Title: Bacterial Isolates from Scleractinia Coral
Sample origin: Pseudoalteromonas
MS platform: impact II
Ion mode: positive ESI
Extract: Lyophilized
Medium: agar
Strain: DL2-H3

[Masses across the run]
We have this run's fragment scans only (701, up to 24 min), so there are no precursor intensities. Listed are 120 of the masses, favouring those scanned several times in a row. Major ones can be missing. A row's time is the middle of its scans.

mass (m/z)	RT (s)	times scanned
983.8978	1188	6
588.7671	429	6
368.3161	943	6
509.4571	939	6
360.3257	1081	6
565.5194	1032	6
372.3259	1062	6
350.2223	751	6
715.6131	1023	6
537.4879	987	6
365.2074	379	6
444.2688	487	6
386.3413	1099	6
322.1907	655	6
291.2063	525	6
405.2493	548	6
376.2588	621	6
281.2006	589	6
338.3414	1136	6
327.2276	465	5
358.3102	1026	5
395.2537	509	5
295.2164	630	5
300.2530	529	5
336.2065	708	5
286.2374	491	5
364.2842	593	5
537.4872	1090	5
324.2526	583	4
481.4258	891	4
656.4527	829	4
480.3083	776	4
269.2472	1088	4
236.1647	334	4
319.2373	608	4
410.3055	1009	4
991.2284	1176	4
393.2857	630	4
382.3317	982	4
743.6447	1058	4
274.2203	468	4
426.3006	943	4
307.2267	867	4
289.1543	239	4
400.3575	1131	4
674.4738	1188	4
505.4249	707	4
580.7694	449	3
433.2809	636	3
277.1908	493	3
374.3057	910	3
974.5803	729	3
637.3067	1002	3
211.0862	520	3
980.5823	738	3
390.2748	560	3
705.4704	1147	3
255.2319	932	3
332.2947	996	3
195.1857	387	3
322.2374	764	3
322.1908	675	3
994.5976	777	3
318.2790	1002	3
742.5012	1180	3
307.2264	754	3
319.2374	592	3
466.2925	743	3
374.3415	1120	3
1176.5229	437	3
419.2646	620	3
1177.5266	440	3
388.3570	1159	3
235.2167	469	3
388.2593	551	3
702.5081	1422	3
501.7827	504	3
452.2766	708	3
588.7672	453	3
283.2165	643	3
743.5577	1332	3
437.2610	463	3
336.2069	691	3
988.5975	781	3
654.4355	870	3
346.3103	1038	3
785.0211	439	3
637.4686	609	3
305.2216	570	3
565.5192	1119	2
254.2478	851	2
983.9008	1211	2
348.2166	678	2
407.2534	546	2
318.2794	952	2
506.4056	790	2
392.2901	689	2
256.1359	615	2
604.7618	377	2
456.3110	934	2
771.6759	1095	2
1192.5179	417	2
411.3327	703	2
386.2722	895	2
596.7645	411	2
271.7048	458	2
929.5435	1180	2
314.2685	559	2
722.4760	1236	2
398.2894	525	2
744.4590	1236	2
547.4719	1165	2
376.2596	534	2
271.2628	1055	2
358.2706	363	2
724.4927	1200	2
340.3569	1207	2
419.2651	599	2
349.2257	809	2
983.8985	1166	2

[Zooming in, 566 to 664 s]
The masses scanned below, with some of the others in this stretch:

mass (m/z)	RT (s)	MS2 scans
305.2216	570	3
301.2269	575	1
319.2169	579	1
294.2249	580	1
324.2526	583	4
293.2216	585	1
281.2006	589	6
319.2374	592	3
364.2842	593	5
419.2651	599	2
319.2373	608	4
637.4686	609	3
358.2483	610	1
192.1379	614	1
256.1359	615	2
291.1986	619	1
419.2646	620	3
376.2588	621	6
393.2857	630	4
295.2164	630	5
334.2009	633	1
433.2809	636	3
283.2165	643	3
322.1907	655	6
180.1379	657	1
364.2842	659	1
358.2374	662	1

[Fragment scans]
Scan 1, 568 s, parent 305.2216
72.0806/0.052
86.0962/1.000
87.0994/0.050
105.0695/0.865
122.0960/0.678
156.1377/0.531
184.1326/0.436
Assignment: Assigned ions: 184.1326 C10H18NO2+, 156.1377 C9H18NO+, 122.0960 C8H12N+, 105.0695 C8H9+, 86.0962 C5H12N+, 72.0806 C4H10N+. C18H29N2O2+; most likely C18H28N2O2 as [M+H]+. No structure assigned.
Possible structures for C18H28N2O2 [M+H]+ (probability): 2-(butanoylamino)-4-methyl-N-(2-phenylethyl)pentanamide, CCCC(=O)NC(CC(C)C)C(=O)NCCc1ccccc1 13%; CCCC(=O)NC(C(=O)NCCc1ccccc1)C(C)CC (in silico) 4%; something else 83%

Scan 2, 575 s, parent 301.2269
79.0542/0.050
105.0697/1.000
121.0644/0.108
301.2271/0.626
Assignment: Peaks explained: 121.0644 C8H9O+, 105.0697 C8H9+, 79.0542 C6H7+. C19H29N2O+; most likely C19H28N2O as [M+H]+. No structure assigned.
Possible structures for C19H28N2O [M+H]+ (probability): CCC12CN3CC(CC)(CN(C1)C3c1ccc(C)cc1)C2O 6%; CCC12CN3CC(CC)(CN(C1)C3c1ccccc1C)C2O 5%; CCC12CN3CC(CC)(CN(C1)C3c1cccc(C)c1)C2O 3%; something else 86%

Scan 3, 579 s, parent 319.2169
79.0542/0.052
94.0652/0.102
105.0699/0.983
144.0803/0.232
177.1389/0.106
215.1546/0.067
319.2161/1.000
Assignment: Fragment formulas: 177.1389 C11H17N2+, 144.0803 C10H10N+, 105.0699 C8H9+. The ion is C22H27N2+.

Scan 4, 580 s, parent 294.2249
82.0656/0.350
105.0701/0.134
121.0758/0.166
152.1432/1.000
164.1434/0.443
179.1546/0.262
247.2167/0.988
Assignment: Best ion formula, uncertain: C17H29N2O2+. What was isolated is the M+1 isotope of that ion.

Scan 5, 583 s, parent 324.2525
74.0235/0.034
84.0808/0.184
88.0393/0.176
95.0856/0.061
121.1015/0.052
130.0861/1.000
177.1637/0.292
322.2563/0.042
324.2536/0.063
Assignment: Assigned ions: 177.1637 C13H21+, 130.0861 C6H12NO2+. Best ion formula, uncertain: C19H34NO3+.

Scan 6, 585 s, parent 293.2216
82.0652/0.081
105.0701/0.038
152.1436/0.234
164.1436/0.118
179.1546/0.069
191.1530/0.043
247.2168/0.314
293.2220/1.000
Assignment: Assigned product ions: 247.2168 C16H27N2+, 164.1436 C11H18N+, 152.1436 C10H18N+. The ion is C17H29N2O2+.

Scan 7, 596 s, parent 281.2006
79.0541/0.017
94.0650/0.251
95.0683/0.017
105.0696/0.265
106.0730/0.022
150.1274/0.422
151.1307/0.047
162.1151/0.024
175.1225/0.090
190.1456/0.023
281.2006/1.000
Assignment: C19H25N2+; most likely C19H24N2 as [M+H]+. No structure assigned.

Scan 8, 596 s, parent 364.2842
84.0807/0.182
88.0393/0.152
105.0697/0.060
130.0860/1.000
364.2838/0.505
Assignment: Fragment formulas: 130.0860 C6H12NO2+, 88.0393 C3H6NO2+, 84.0807 C5H10N+. The ion is C22H38NO3+.

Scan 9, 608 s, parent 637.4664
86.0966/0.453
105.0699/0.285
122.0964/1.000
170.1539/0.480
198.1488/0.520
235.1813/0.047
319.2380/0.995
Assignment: Assigned ions: 319.2380 C19H31N2O2+, 122.0964 C8H12N+. The ion is C38H61N4O4+.

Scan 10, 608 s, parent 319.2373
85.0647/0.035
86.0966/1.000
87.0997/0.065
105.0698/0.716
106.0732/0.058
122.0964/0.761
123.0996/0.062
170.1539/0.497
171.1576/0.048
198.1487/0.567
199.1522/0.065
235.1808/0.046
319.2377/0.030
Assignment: Fragments: 122.0964 C8H12N+, 105.0698 C8H9+, 86.0966 C5H12N+. C19H31N2O2+; most likely C19H30N2O2 as [M+H]+. No structure assigned.

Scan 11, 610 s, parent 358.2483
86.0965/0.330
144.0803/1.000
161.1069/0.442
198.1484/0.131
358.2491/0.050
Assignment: Assigned ions: 198.1484 C11H20NO2+, 161.1069 C10H13N2+, 144.0803 C10H10N+, 86.0965 C5H12N+. C21H32N3O2+; most likely C21H31N3O2 as [M+H]+. No structure assigned. Class: Carboxylic acids and derivatives.

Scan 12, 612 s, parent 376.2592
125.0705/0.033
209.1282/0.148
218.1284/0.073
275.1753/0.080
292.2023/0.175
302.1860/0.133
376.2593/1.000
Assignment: Fragment formulas: 302.1860 C17H24N3O2+, 292.2023 C16H26N3O2+, 275.1753 C16H23N2O2+, 218.1284 C12H16N3O+, 209.1282 C11H17N2O2+, 125.0705 C6H9N2O+. [M+H]+ of C21H33N3O3; best candidate, uncertain: CC(C)(C)C(=O)Nc1cc(NC(=O)C(C)(C)C)cc(NC(=O)C(C)(C)C)c1.
Possible structures for C21H33N3O3 [M+H]+ (probability): CC(C)(C)C(=O)Nc1cc(NC(=O)C(C)(C)C)cc(NC(=O)C(C)(C)C)c1 68%; something else 32%

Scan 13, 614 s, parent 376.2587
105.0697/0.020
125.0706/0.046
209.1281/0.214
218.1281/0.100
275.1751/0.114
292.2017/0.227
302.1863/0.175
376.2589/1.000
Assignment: Fragments: 302.1863 C17H24N3O2+, 292.2017 C16H26N3O2+, 275.1751 C16H23N2O2+, 218.1281 C12H16N3O+, 209.1281 C11H17N2O2+, 125.0706 C6H9N2O+. [M+H]+ of C21H33N3O3; best candidate, uncertain: CC(C)(C)C(=O)Nc1cc(NC(=O)C(C)(C)C)cc(NC(=O)C(C)(C)C)c1. Class: Benzene and substituted derivatives.
Possible structures for C21H33N3O3 [M+H]+ (probability): CC(C)(C)C(=O)Nc1cc(NC(=O)C(C)(C)C)cc(NC(=O)C(C)(C)C)c1 68%; something else 32%

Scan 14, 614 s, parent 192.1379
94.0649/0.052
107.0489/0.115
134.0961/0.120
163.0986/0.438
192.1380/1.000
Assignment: Fragments: 134.0961 C9H12N+, 107.0489 C7H7O+, 94.0649 C6H8N+. C12H18NO+; most likely C12H17NO as [M+H]+. No structure assigned.
Possible structures for C12H17NO [M+H]+ (probability): 1-propyl-5,6,7,8-tetrahydro-2H-isoquinolin-3-one, CCCc1[nH]c(=O)cc2c1CCCC2 23%; something else 77%

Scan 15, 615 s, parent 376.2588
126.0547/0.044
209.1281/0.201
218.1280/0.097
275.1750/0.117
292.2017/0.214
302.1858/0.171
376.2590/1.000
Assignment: [M+H]+ of C21H33N3O3; best candidate, uncertain: CC(C)(C)C(=O)Nc1cc(NC(=O)C(C)(C)C)cc(NC(=O)C(C)(C)C)c1. Class: Benzene and substituted derivatives.
Possible structures for C21H33N3O3 [M+H]+ (probability): CC(C)(C)C(=O)Nc1cc(NC(=O)C(C)(C)C)cc(NC(=O)C(C)(C)C)c1 68%; something else 32%

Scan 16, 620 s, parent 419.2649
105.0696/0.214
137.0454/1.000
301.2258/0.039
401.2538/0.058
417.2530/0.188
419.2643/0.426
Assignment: C22H35N4O4+; most likely C22H34N4O4 as [M+H]+. No structure assigned. This scan alone may not settle the call.
Possible structures for C22H34N4O4 [M+H]+ (probability): CC(C)(C)OC(=O)CC(CCCC1CCCCC1)C1N=C(c2ncccn2)N(O)O1 24%; CC(C)(C)OC(=O)CC(CCCC1CCCCC1)C1N=C(c2cncnc2)N(O)O1 9%; something else 67%

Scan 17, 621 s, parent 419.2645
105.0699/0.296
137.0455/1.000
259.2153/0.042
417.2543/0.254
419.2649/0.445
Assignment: C22H35N4O4+; most likely C22H34N4O4 as [M+H]+. No structure assigned. This scan alone may not settle the call.
Possible structures for C22H34N4O4 [M+H]+ (probability): CC(C)(C)OC(=O)CC(CCCC1CCCCC1)C1N=C(c2ncccn2)N(O)O1 24%; CC(C)(C)OC(=O)CC(CCCC1CCCCC1)C1N=C(c2cncnc2)N(O)O1 9%; something else 67%

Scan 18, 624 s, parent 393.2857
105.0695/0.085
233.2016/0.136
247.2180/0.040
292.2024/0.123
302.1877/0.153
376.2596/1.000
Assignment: Neutral losses: NH3 to 376.2596. Fragment formulas: 376.2596 C21H34N3O3+, 292.2024 C16H26N3O2+, 233.2016 C15H25N2+, 105.0695 C8H9+. [M+NH4]+ of C21H33N3O3; best candidate, uncertain: CC(C)(C)C(=O)Nc1cc(NC(=O)C(C)(C)C)cc(NC(=O)C(C)(C)C)c1. Class: Benzene and substituted derivatives.
Possible structures for C21H33N3O3 [M+NH4]+ (probability): CC(C)(C)C(=O)Nc1cc(NC(=O)C(C)(C)C)cc(NC(=O)C(C)(C)C)c1 62%; N-[3,5-bis(2-methylbutanoylamino)phenyl]-2-methylbutanamide, CCC(C)C(=O)Nc1cc(NC(=O)C(C)CC)cc(NC(=O)C(C)CC)c1 5%; something else 33%

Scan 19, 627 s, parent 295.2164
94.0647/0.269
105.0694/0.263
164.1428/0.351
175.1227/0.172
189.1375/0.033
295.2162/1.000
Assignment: Assigned ions: 164.1428 C11H18N+, 94.0647 C6H8N+. The ion is C20H27N2+.

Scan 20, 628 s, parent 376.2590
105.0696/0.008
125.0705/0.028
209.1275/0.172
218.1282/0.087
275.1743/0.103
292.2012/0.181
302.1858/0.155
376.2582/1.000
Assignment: Fragment formulas: 302.1858 C17H24N3O2+, 292.2012 C16H26N3O2+, 275.1743 C16H23N2O2+, 218.1282 C12H16N3O+, 209.1275 C11H17N2O2+, 125.0705 C6H9N2O+. [M+H]+ of C21H33N3O3; best candidate, uncertain: CC(C)(C)C(=O)Nc1cc(NC(=O)C(C)(C)C)cc(NC(=O)C(C)(C)C)c1. Class: Benzene and substituted derivatives.
Possible structures for C21H33N3O3 [M+H]+ (probability): CC(C)(C)C(=O)Nc1cc(NC(=O)C(C)(C)C)cc(NC(=O)C(C)(C)C)c1 68%; something else 32%

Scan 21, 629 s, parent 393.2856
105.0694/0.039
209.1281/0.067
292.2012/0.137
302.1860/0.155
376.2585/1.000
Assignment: Neutral losses: NH3 to 376.2585. Fragments: 376.2585 C21H34N3O3+, 292.2012 C16H26N3O2+, 209.1281 C11H17N2O2+. [M+NH4]+ of C21H33N3O3; best candidate, uncertain: CC(C)(C)C(=O)Nc1cc(NC(=O)C(C)(C)C)cc(NC(=O)C(C)(C)C)c1. Class: Benzene and substituted derivatives.
Possible structures for C21H33N3O3 [M+NH4]+ (probability): CC(C)(C)C(=O)Nc1cc(NC(=O)C(C)(C)C)cc(NC(=O)C(C)(C)C)c1 64%; N-[3,5-bis(2-methylbutanoylamino)phenyl]-2-methylbutanamide, CCC(C)C(=O)Nc1cc(NC(=O)C(C)CC)cc(NC(=O)C(C)CC)c1 5%; something else 31%

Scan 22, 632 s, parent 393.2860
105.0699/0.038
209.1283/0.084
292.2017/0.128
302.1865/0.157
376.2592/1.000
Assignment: Neutral losses: NH3 to 376.2592. Fragment formulas: 376.2592 C21H34N3O3+, 292.2017 C16H26N3O2+, 209.1283 C11H17N2O2+. [M+NH4]+ of C21H33N3O3; best candidate, uncertain: CC(C)(C)C(=O)Nc1cc(NC(=O)C(C)(C)C)cc(NC(=O)C(C)(C)C)c1.
Possible structures for C21H33N3O3 [M+NH4]+ (probability): CC(C)(C)C(=O)Nc1cc(NC(=O)C(C)(C)C)cc(NC(=O)C(C)(C)C)c1 64%; N-[3,5-bis(2-methylbutanoylamino)phenyl]-2-methylbutanamide, CCC(C)C(=O)Nc1cc(NC(=O)C(C)CC)cc(NC(=O)C(C)CC)c1 5%; something else 31%

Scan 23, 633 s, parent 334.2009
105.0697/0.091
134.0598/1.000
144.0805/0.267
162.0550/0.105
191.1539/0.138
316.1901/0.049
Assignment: Assigned product ions: 316.1901 C19H26NO3+, 162.0550 C9H8NO2+, 144.0805 C10H10N+, 134.0598 C8H8NO+, 105.0697 C8H9+. [M+H]+ of C19H27NO4; best candidate, uncertain: Thalabetaotalic acid A, CCCCCCCCCC(=O)NC(=Cc1ccc(O)cc1)C(=O)O. Class: Carboxylic acids and derivatives.
Possible structures for C19H27NO4 [M+H]+ (probability): Thalabetaotalic acid A, CCCCCCCCCC(=O)NC(=Cc1ccc(O)cc1)C(=O)O 59%; Thalabetaotalic acid B, CC(C)CCCCCCC(=O)NC(=Cc1ccc(O)cc1)C(=O)O 5%; something else 36%

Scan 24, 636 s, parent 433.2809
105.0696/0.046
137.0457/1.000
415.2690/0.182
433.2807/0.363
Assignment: Assigned product ions: 415.2690 C23H35N4O3+, 137.0457 C5H5N4O+, 105.0696 C8H9+. Best ion formula, uncertain: C23H37N4O4+.

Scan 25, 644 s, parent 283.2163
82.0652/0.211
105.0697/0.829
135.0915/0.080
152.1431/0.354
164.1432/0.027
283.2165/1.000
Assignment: Assigned ions: 152.1431 C10H18N+, 105.0697 C8H9+. C19H27N2+ fits the precursor's mass; [M+H]+ of C19H26N2. Structure not assigned.

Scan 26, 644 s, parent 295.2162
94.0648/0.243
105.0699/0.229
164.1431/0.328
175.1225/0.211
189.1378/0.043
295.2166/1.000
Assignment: Assigned product ions: 164.1431 C11H18N+, 105.0699 C8H9+, 94.0648 C6H8N+. The ion is C20H27N2+.

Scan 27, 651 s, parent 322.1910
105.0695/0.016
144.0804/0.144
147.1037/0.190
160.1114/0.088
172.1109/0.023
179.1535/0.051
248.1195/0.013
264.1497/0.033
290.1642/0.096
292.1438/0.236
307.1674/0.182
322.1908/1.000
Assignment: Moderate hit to Cycloprodigiosin, COC1=CC(c2ccc[nH]2)=NC1=Cc1[nH]c(C)c2c1C(C)CCC2; C20H23N3O as [M+H]+. The formula is firmer than the structure. Class: Pyrroles.

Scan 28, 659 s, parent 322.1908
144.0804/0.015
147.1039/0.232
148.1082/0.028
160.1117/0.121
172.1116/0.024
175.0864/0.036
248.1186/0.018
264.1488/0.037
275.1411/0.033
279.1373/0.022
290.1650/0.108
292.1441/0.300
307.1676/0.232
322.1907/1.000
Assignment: Losses: CH4O (methanol) to 290.1650. Cycloprodigiosin, C20H23N3O, [M+H]+, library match (level 2). SMILES Cc1[nH]c(C=C2N=C(c3ccc[nH]3)C=C2OC)c2c1CCCC2C

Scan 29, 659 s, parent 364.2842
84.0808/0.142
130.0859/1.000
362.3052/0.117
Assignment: Fragment formulas: 130.0859 C6H12NO2+, 84.0808 C5H10N+. The ion is C22H38NO3+.

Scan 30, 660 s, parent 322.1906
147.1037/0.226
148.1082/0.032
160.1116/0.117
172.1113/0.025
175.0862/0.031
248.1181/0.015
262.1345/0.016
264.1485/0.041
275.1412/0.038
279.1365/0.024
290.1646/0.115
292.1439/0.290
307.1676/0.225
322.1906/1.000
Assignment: Neutral losses: CH4O (methanol) to 290.1646. Level 2: Cycloprodigiosin | C20H23N3O | [M+H]+ | C1(c2ccc[nH]2)=NC(=Cc2[nH]c(C)c3c2C(C)CCC3)C(OC)=C1. Belongs to Organoheterocyclic compounds > Pyrroles.

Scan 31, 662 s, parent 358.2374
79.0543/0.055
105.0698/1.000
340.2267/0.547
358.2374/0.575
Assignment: Neutral losses: H2O to 340.2267. Fragment formulas: 340.2267 C22H30NO2+, 105.0698 C8H9+, 79.0543 C6H7+. C22H32NO3+; most likely C22H31NO3 as [M+H]+. No structure assigned.
Possible structures for C22H31NO3 [M+H]+ (probability): Songorine, C=C1C2CC3(C1O)C1CC4C5(C)CCC(O)C4(C1N(CC)C5)C3CC2=O 22%; C=C1C2CC3(C1O)C1CC4C5(C)CCC6OC5N(CC)C1C64C3CC2O 8%; something else 70%

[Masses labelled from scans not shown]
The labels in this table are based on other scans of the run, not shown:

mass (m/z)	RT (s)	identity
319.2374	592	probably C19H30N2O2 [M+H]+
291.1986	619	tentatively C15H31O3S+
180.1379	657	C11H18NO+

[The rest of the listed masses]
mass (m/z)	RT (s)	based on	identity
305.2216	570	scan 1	probably C18H28N2O2 [M+H]+
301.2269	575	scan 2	probably C19H28N2O [M+H]+
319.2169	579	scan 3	C22H27N2+
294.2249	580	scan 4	perhaps an isotope peak of C17H29N2O2+
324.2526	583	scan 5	tentatively C19H34NO3+
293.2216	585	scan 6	C17H29N2O2+
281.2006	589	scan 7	probably C19H24N2 [M+H]+
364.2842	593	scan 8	C22H38NO3+
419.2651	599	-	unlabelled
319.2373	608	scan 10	probably C19H30N2O2 [M+H]+
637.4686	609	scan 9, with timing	probably [2M+H]+ of the molecule that gives 319.2373 (C19H30N2O2)
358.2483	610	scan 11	probably C21H31N3O2 [M+H]+
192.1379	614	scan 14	probably C12H17NO [M+H]+
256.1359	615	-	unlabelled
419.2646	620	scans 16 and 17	probably C22H34N4O4 [M+H]+
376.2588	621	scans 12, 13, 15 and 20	tentatively CC(C)(C)C(=O)Nc1cc(NC(=O)C(C)(C)C)cc(NC(=O)C(C)(C)C)c1, C21H33N3O3 [M+H]+, usually a lab contaminant
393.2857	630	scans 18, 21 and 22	tentatively CC(C)(C)C(=O)Nc1cc(NC(=O)C(C)(C)C)cc(NC(=O)C(C)(C)C)c1, C21H33N3O3 [M+NH4]+, usually a lab contaminant
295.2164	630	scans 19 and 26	C20H27N2+
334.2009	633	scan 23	tentatively Thalabetaotalic acid A, C19H27NO4 [M+H]+
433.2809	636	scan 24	tentatively C23H37N4O4+
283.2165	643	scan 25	probably C19H26N2 [M+H]+
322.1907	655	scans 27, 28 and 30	putatively Cycloprodigiosin, C20H23N3O [M+H]+
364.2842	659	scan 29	C22H38NO3+
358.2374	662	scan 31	probably C22H31NO3 [M+H]+

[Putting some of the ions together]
- At 608 s, 2 masses probably come from one molecule, C19H30N2O2: 319.2373 [M+H]+ and 637.4686 [2M+H]+.